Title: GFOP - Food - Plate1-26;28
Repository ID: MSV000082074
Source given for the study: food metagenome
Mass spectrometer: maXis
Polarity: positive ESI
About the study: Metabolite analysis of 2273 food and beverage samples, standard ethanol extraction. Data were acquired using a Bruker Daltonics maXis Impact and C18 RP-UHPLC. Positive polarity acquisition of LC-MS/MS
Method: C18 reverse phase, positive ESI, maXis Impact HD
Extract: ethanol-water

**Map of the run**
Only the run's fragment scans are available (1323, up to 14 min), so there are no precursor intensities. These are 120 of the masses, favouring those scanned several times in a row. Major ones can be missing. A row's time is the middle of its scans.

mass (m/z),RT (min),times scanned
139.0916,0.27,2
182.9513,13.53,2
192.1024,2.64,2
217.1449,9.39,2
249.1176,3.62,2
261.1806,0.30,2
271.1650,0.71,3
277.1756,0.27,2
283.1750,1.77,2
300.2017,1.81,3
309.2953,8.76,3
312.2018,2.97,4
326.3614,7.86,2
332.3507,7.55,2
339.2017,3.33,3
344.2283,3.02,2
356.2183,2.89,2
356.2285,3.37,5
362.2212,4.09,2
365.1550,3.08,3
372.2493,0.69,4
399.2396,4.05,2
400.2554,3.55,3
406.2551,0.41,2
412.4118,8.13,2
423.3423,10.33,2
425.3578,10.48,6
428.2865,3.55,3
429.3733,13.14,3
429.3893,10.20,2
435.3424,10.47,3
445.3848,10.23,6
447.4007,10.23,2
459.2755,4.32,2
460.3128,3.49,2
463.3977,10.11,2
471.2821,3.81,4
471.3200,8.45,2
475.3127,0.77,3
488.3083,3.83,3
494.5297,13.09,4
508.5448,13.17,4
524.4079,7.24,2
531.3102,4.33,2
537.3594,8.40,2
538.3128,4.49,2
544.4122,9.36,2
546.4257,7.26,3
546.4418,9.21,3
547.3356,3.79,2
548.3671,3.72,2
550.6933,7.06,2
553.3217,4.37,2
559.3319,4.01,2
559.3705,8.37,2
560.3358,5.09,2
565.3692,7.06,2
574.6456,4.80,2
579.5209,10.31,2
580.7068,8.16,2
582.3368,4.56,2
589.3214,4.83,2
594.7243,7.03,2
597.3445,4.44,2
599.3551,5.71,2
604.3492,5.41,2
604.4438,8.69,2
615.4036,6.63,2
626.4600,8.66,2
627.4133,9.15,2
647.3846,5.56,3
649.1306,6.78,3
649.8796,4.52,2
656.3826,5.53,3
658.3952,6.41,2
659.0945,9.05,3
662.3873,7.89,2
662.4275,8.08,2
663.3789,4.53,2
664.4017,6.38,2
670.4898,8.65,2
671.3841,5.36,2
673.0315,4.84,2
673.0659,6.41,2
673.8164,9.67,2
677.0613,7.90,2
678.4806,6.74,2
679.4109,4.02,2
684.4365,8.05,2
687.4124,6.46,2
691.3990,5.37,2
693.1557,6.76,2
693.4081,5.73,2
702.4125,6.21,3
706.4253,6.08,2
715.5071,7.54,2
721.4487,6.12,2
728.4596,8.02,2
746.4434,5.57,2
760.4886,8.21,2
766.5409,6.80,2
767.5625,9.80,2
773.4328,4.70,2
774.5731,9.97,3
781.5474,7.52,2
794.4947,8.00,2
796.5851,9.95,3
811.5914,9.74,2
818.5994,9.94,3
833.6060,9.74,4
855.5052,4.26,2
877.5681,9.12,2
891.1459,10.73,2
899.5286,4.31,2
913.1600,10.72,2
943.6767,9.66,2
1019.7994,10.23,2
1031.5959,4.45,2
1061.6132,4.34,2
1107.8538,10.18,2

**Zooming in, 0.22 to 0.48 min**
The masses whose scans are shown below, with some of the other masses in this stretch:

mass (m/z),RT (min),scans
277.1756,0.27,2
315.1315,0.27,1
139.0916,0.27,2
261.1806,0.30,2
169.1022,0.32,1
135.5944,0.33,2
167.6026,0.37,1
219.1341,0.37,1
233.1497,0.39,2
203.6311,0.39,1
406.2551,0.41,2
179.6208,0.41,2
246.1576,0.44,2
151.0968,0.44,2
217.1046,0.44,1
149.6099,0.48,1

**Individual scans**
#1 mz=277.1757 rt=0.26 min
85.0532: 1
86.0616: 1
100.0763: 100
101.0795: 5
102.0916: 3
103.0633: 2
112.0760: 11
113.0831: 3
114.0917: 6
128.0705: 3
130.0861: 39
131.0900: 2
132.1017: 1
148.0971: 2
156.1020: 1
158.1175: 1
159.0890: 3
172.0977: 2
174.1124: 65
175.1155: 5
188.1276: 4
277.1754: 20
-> Ion C12H25N2O5+, likely [M+H]+ of C12H24N2O5; structure open. Estimated probability 0.92. Class: Oxazinanes.
Structure candidates for C12H24N2O5 [M+H]+, most likely first:
- [O-][N+]1(CCOCC[N+]2([O-])CCOCC2)CCOCC1 (in silico) 0.15
- 4-[2-(2-morpholin-4-yloxyethoxy)ethoxy]morpholine, C(CON1CCOCC1)OCCON1CCOCC1 0.04
- none of these 0.81
Annotated peaks:
- 100.0763 = C5H10NO+
- 112.0760 = C6H10NO+
- 114.0917 = C6H12NO+
- 130.0861 = C6H12NO2+
- 174.1124 = C8H16NO3+
- 277.1754 = C12H25N2O5+ precursor

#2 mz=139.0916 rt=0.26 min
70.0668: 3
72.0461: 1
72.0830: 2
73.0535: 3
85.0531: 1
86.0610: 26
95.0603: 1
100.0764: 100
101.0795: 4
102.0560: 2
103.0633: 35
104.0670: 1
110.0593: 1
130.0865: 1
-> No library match. No formula scored well.

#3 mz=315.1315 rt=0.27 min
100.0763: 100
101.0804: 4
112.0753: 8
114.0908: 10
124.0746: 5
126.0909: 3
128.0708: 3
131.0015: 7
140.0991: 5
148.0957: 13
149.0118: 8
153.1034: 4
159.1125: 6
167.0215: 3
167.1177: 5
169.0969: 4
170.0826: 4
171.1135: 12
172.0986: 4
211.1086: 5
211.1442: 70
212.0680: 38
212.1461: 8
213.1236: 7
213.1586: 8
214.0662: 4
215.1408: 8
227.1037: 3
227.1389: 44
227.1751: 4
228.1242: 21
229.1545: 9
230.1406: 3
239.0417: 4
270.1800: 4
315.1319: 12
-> Elutes with scan 1, and the two masses fit one molecule, C12H24N2O5, as [M+H]+ there and [M+K]+ here. The ion is then C12H24KN2O5+.
Annotated peaks:
- 100.0763 = C5H10NO+
- 112.0753 = C6H10NO+
- 114.0908 = C6H12NO+
- 131.0015 = C5H4KN2+
- 149.0118 = C5H6KN2O+
- 159.1125 = C7H15N2O2+
- 167.1177 = C9H15N2O+
- 171.1135 = C8H15N2O2+
- 211.1086 = C10H15N2O3+
- 211.1442 = C11H19N2O2+
- 212.0680 = C8H15KNO3+
- 213.1236 = C10H17N2O3+
- 215.1408 = C10H19N2O3+
- 227.1389 = C11H19N2O3+
- 228.1242 = C11H18NO4+
- 229.1545 = C11H21N2O3+
- 315.1319 = C12H24KN2O5+ precursor

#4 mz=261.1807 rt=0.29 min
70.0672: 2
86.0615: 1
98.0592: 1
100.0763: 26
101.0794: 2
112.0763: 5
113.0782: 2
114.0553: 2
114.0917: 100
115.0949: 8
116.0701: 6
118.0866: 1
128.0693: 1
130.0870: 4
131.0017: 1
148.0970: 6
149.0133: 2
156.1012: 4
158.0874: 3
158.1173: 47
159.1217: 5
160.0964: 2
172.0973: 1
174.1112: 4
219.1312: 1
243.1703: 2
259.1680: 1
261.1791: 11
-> Ion C12H25N2O4+, likely [M+H]+ of C12H24N2O4; structure open. Estimated probability 0.94.
Structure candidates for C12H24N2O4 [M+H]+, most likely first:
- [O-][N+]1(CCOCCN2CCOCC2)CCOCC1 (in silico) 0.12
- none of these 0.88
Annotated peaks:
- 100.0763 = C5H10NO+
- 112.0763 = C6H10NO+
- 114.0917 = C6H12NO+
- 116.0701 = C5H10NO2+
- 130.0870 = C6H12NO2+
- 148.0970 = C6H14NO3+
- 158.1173 = C8H16NO2+
- 261.1791 = C12H25N2O4+ precursor

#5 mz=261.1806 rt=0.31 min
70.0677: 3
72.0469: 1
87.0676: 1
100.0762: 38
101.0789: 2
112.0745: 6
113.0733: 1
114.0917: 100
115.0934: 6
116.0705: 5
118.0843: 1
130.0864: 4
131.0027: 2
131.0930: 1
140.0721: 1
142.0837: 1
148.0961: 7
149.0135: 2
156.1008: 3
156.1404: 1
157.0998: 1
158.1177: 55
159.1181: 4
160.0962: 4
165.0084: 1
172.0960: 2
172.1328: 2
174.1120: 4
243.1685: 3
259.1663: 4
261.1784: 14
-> Ion C12H25N2O4+, likely [M+H]+ of C12H24N2O4; structure open. Estimated probability 0.94.
Structure candidates for C12H24N2O4 [M+H]+, most likely first:
- [O-][N+]1(CCOCCN2CCOCC2)CCOCC1 (in silico) 0.12
- none of these 0.88
Annotated peaks:
- 100.0762 = C5H10NO+
- 114.0917 = C6H12NO+
- 116.0705 = C5H10NO2+
- 158.1177 = C8H16NO2+
- 160.0962 = C7H14NO3+

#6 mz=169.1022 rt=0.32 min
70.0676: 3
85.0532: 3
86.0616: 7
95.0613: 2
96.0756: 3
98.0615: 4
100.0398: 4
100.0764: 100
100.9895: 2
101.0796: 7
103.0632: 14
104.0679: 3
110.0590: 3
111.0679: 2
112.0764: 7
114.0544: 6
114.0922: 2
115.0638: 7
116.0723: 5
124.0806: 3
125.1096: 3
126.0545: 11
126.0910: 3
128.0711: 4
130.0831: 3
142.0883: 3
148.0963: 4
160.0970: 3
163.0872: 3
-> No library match. No formula scored well.

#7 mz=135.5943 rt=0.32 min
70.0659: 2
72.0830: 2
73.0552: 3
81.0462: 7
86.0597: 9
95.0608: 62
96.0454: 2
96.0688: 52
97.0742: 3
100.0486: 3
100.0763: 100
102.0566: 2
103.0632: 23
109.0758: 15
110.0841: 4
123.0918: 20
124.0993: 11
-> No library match. No formula scored well.

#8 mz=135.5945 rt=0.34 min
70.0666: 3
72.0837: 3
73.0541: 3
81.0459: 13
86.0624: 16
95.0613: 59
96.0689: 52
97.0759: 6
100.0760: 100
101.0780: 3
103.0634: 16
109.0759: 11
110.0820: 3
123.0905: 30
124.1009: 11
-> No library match. No formula scored well.

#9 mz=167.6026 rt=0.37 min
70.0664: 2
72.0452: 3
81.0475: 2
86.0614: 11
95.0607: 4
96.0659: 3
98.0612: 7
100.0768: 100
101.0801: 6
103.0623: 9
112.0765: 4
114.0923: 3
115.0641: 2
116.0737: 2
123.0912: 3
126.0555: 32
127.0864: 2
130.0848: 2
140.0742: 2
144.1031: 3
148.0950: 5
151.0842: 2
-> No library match. No formula scored well.

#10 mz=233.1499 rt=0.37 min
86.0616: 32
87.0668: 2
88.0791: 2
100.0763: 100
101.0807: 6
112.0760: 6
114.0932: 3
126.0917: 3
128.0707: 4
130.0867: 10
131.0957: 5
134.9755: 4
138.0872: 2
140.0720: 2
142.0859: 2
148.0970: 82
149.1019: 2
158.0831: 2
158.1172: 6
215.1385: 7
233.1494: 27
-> Ion C10H21N2O4+, likely [M+H]+ of C10H20N2O4; structure open. Estimated probability 0.71.
Annotated peaks:
- 100.0763 = C5H10NO+
- 112.0760 = C6H10NO+
- 130.0867 = C6H12NO2+
- 148.0970 = C6H14NO3+
- 158.1172 = C8H16NO2+
- 215.1385 = C10H19N2O3+
- 233.1494 = C10H21N2O4+ precursor

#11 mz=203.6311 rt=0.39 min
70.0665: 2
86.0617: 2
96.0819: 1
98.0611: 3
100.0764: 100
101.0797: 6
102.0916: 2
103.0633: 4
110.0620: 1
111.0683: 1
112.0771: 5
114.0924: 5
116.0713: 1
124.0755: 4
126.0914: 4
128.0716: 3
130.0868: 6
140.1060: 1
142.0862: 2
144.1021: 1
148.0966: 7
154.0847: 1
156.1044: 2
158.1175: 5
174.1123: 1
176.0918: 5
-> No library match. No formula scored well.

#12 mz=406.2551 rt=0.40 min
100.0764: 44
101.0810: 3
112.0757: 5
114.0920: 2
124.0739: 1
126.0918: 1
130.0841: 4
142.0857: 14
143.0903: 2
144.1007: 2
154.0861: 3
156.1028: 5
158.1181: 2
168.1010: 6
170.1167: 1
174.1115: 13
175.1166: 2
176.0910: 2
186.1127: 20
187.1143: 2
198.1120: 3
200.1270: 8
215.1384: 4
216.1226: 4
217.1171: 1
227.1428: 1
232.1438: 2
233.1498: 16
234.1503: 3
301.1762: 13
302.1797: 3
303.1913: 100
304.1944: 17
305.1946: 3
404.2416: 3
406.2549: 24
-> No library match. Tentative formulas, best first: C18H36N3O7+ 0.18. Fragments with one fitting formula: 156.1028 C8H14NO2+, 100.0764 C5H10NO+.

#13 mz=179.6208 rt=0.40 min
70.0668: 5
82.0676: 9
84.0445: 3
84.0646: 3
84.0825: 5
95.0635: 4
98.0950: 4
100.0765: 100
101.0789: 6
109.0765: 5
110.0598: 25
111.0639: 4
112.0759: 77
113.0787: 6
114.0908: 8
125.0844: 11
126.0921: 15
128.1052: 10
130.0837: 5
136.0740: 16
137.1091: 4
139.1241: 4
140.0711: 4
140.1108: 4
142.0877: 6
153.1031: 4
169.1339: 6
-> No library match. No formula scored well.

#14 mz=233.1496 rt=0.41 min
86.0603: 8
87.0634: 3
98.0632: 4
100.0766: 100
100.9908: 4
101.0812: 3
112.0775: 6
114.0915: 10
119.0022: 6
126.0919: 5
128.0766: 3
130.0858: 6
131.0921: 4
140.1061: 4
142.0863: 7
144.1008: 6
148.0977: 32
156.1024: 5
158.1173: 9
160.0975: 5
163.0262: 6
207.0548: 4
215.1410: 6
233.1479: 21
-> Ion formula C10H21N2O4+; adduct and structure open. Estimated probability 0.98.
Annotated peaks:
- 86.0603 = C4H8NO+
- 100.0766 = C5H10NO+
- 114.0915 = C6H12NO+
- 126.0919 = C7H12NO+
- 130.0858 = C6H12NO2+
- 142.0863 = C7H12NO2+
- 148.0977 = C6H14NO3+
- 156.1024 = C8H14NO2+
- 158.1173 = C8H16NO2+
- 160.0975 = C7H14NO3+
- 215.1410 = C10H19N2O3+
- 233.1479 = C10H21N2O4+ precursor

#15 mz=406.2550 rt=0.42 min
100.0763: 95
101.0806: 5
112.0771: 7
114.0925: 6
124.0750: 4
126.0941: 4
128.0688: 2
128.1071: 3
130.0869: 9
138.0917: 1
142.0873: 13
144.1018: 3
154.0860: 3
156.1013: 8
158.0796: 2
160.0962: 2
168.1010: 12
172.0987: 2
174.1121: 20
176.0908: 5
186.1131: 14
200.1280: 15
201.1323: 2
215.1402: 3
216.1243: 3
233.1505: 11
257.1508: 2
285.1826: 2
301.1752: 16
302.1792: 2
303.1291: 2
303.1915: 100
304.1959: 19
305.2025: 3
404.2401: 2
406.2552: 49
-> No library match. Tentative formulas, best first: C18H36N3O7+ 0.20. Fragments with one fitting formula: 142.0873 C7H12NO2+, 114.0925 C6H12NO+, 100.0763 C5H10NO+.

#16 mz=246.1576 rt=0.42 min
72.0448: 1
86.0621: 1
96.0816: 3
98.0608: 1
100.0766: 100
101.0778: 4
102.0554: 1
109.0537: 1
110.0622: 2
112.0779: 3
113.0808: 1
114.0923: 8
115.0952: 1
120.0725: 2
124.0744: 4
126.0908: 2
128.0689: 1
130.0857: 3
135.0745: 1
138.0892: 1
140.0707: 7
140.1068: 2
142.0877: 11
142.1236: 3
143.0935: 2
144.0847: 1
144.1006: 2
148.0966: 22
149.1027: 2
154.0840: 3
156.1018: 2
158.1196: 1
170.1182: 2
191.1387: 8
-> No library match. No formula scored well. Fragments with one fitting formula: 114.0923 C6H12NO+, 100.0766 C5H10NO+.

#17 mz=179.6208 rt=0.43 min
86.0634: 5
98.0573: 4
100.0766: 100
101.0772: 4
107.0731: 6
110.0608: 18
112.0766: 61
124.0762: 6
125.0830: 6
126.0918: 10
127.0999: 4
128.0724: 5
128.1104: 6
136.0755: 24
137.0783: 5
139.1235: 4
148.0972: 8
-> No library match. No formula scored well.

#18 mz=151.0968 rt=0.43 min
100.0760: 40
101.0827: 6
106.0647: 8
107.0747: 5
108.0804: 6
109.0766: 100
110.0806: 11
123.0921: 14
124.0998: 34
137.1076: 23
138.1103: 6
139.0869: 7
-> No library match. No formula scored well. Fragments with one fitting formula: 123.0921 C7H11N2+, 109.0766 C6H9N2+, 108.0804 C7H10N+.

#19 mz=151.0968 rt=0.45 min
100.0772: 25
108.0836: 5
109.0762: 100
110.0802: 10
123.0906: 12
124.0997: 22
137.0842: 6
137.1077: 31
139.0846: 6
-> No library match. No formula scored well. Fragments with one fitting formula: 109.0762 C6H9N2+.

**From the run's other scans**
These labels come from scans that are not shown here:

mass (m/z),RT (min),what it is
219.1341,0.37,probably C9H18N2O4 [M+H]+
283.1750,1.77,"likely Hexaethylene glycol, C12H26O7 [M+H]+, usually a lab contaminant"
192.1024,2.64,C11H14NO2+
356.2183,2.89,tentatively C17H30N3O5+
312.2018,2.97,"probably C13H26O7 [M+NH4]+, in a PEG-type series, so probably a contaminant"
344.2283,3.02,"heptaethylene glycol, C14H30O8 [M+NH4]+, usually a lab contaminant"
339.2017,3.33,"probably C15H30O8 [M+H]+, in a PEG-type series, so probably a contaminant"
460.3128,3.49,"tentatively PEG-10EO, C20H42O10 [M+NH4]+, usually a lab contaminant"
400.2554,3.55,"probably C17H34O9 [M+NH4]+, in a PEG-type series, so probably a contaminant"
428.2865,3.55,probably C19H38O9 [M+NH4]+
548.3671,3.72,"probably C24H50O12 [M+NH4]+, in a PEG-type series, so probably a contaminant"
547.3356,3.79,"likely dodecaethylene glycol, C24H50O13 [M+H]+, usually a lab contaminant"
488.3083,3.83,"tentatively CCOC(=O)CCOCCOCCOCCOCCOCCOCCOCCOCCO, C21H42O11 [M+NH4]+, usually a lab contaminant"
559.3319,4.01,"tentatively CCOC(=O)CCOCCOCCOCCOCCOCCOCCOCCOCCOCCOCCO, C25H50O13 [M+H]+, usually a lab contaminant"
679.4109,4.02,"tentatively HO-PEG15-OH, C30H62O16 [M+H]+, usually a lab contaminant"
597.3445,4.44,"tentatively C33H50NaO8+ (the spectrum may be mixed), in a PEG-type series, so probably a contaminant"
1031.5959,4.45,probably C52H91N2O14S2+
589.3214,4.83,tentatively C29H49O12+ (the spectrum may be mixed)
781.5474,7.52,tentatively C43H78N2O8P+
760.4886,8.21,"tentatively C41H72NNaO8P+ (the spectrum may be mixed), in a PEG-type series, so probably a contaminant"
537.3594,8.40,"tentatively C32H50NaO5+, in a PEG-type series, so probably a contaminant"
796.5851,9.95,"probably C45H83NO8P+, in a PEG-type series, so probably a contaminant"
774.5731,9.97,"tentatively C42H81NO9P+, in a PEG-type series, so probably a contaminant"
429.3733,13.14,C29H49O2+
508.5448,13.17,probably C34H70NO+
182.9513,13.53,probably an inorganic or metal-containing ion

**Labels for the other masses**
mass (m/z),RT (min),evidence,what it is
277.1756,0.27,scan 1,probably C12H24N2O5 [M+H]+
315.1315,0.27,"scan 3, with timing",probably [M+K]+ of the molecule that gives 277.1756 (C12H24N2O5)
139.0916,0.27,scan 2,not assigned
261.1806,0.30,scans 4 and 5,probably C12H24N2O4 [M+H]+
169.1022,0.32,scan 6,not assigned
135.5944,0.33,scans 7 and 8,not assigned
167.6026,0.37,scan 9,not assigned
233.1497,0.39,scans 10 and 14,probably C10H20N2O4 [M+H]+
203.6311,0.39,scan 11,not assigned
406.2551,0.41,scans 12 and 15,not assigned
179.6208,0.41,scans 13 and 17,not assigned
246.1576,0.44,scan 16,not assigned
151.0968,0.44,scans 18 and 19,not assigned
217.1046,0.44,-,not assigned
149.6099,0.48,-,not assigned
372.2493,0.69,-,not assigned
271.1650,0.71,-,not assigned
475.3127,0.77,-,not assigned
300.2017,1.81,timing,"probably [M+NH4]+ of the molecule that gives 283.1750 (likely Hexaethylene glycol), usually a lab contaminant"
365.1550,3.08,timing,"probably [M+K]+ of the molecule that gives 344.2283 (heptaethylene glycol), usually a lab contaminant"
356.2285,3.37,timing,"probably [M+NH4]+ of the molecule that gives 339.2017 (C15H30O8), in a PEG-type series, so probably a contaminant"
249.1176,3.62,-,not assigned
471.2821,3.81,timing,"probably [M+H]+ of the molecule that gives 488.3083 (tentatively CCOC(=O)CCOCCOCCOCCOCCOCCOCCOCCOCCO), usually a lab contaminant"
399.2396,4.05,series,"probably an ethoxylated polymer, in a series with steps of C2H4O"
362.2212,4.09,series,"probably an ethoxylated polymer, in a series with steps of C2H4O"
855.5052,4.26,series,"probably an ethoxylated polymer, in a series with steps of C2H4O"
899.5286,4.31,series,"probably an ethoxylated polymer, in a series with steps of C2H4O"
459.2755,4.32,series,"probably an ethoxylated polymer, in a series with steps of C2H4O"
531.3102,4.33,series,"probably an ethoxylated polymer, in a series with steps of C2H4O"
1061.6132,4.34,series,"probably an ethoxylated polymer, in a series with steps of C2H4O"
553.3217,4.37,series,"probably an ethoxylated polymer, in a series with steps of C2H4O"
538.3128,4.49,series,"probably an ethoxylated polymer, in a series with steps of C2H4O"
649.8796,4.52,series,"probably an ethoxylated polymer, in a series with steps of C2H4O"
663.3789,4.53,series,"probably an ethoxylated polymer, in a series with steps of C2H4O"
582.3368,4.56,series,"probably an ethoxylated polymer, in a series with steps of C2H4O"
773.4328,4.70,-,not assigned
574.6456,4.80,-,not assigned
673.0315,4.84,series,"probably an ethoxylated polymer, in a series with steps of C2H4O"
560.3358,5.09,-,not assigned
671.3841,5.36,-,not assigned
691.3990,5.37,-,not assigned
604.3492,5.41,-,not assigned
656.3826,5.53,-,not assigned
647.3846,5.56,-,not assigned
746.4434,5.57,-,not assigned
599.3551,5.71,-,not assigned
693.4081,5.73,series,"probably an ethoxylated polymer, in a series with steps of C2H4O"
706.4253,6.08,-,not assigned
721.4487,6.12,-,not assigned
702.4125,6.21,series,"probably an ethoxylated polymer, in a series with steps of C2H4O"
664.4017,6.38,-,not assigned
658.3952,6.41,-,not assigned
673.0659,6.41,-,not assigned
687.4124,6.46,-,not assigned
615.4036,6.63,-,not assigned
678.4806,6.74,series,"probably an ethoxylated polymer, in a series with steps of C2H4O"
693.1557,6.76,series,"probably an ethoxylated polymer, in a series with steps of C2H4O"
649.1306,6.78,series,"probably an ethoxylated polymer, in a series with steps of C2H4O"
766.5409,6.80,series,"probably an ethoxylated polymer, in a series with steps of C2H4O"
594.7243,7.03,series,"probably an ethoxylated polymer, in a series with steps of C2H4O"
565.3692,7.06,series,"probably an ethoxylated polymer, in a series with steps of C2H4O"
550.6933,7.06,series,"probably an ethoxylated polymer, in a series with steps of C2H4O"
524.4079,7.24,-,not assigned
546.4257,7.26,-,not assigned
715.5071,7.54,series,"probably an ethoxylated polymer, in a series with steps of C2H4O"
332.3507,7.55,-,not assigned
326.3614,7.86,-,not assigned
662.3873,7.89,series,"probably an ethoxylated polymer, in a series with steps of C2H4O"
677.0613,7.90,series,"probably an ethoxylated polymer, in a series with steps of C2H4O"
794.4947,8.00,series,"probably an ethoxylated polymer, in a series with steps of C2H4O"
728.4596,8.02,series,"probably an ethoxylated polymer, in a series with steps of C2H4O"
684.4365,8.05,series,"probably an ethoxylated polymer, in a series with steps of C2H4O"
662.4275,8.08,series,"probably an ethoxylated polymer, in a series with steps of C2H4O"
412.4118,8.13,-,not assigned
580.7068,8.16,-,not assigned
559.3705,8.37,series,"probably an ethoxylated polymer, in a series with steps of C2H4O"
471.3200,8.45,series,"probably an ethoxylated polymer, in a series with steps of C2H4O"
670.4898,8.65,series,"probably an ethoxylated polymer, in a series with steps of C2H4O"
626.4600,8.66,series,"probably an ethoxylated polymer, in a series with steps of C2H4O"
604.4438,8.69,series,"probably an ethoxylated polymer, in a series with steps of C2H4O"
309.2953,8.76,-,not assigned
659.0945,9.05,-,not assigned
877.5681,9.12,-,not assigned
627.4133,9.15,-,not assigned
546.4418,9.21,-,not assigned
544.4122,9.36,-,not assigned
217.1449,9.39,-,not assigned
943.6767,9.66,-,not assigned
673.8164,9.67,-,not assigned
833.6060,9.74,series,"probably an ethoxylated polymer, in a series with steps of C2H4O"
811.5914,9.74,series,"probably an ethoxylated polymer, in a series with steps of C2H4O"
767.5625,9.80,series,"probably an ethoxylated polymer, in a series with steps of C2H4O"
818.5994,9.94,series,"probably an ethoxylated polymer, in a series with steps of C2H4O"
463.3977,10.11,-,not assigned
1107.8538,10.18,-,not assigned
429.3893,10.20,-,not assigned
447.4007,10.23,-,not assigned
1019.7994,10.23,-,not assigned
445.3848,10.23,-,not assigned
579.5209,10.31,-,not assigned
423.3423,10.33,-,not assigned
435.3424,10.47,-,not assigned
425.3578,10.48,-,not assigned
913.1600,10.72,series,"probably an ethoxylated polymer, in a series with steps of C2H4O"
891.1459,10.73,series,"probably an ethoxylated polymer, in a series with steps of C2H4O"
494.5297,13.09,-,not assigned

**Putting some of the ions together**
- At 0.27 min, 2 masses probably come from one molecule, C12H24N2O5: 277.1756 [M+H]+ and 315.1315 [M+K]+.
- At 1.77 min, 2 masses probably come from one molecule, likely Hexaethylene glycol (C12H26O7), usually a lab contaminant: 283.1750 [M+H]+ and 300.2017 [M+NH4]+.
- At 3.02 min, 2 masses probably come from one molecule, heptaethylene glycol (C14H30O8), usually a lab contaminant: 344.2283 [M+NH4]+ and 365.1550 [M+K]+.
- At 3.33 min, 2 masses probably come from one molecule, C15H30O8, in a PEG-type series, so probably a contaminant: 339.2017 [M+H]+ and 356.2285 [M+NH4]+.
- At 3.83 min, 2 masses probably come from one molecule, tentatively CCOC(=O)CCOCCOCCOCCOCCOCCOCCOCCOCCO (C21H42O11), usually a lab contaminant: 488.3083 [M+NH4]+ and 471.2821 [M+H]+.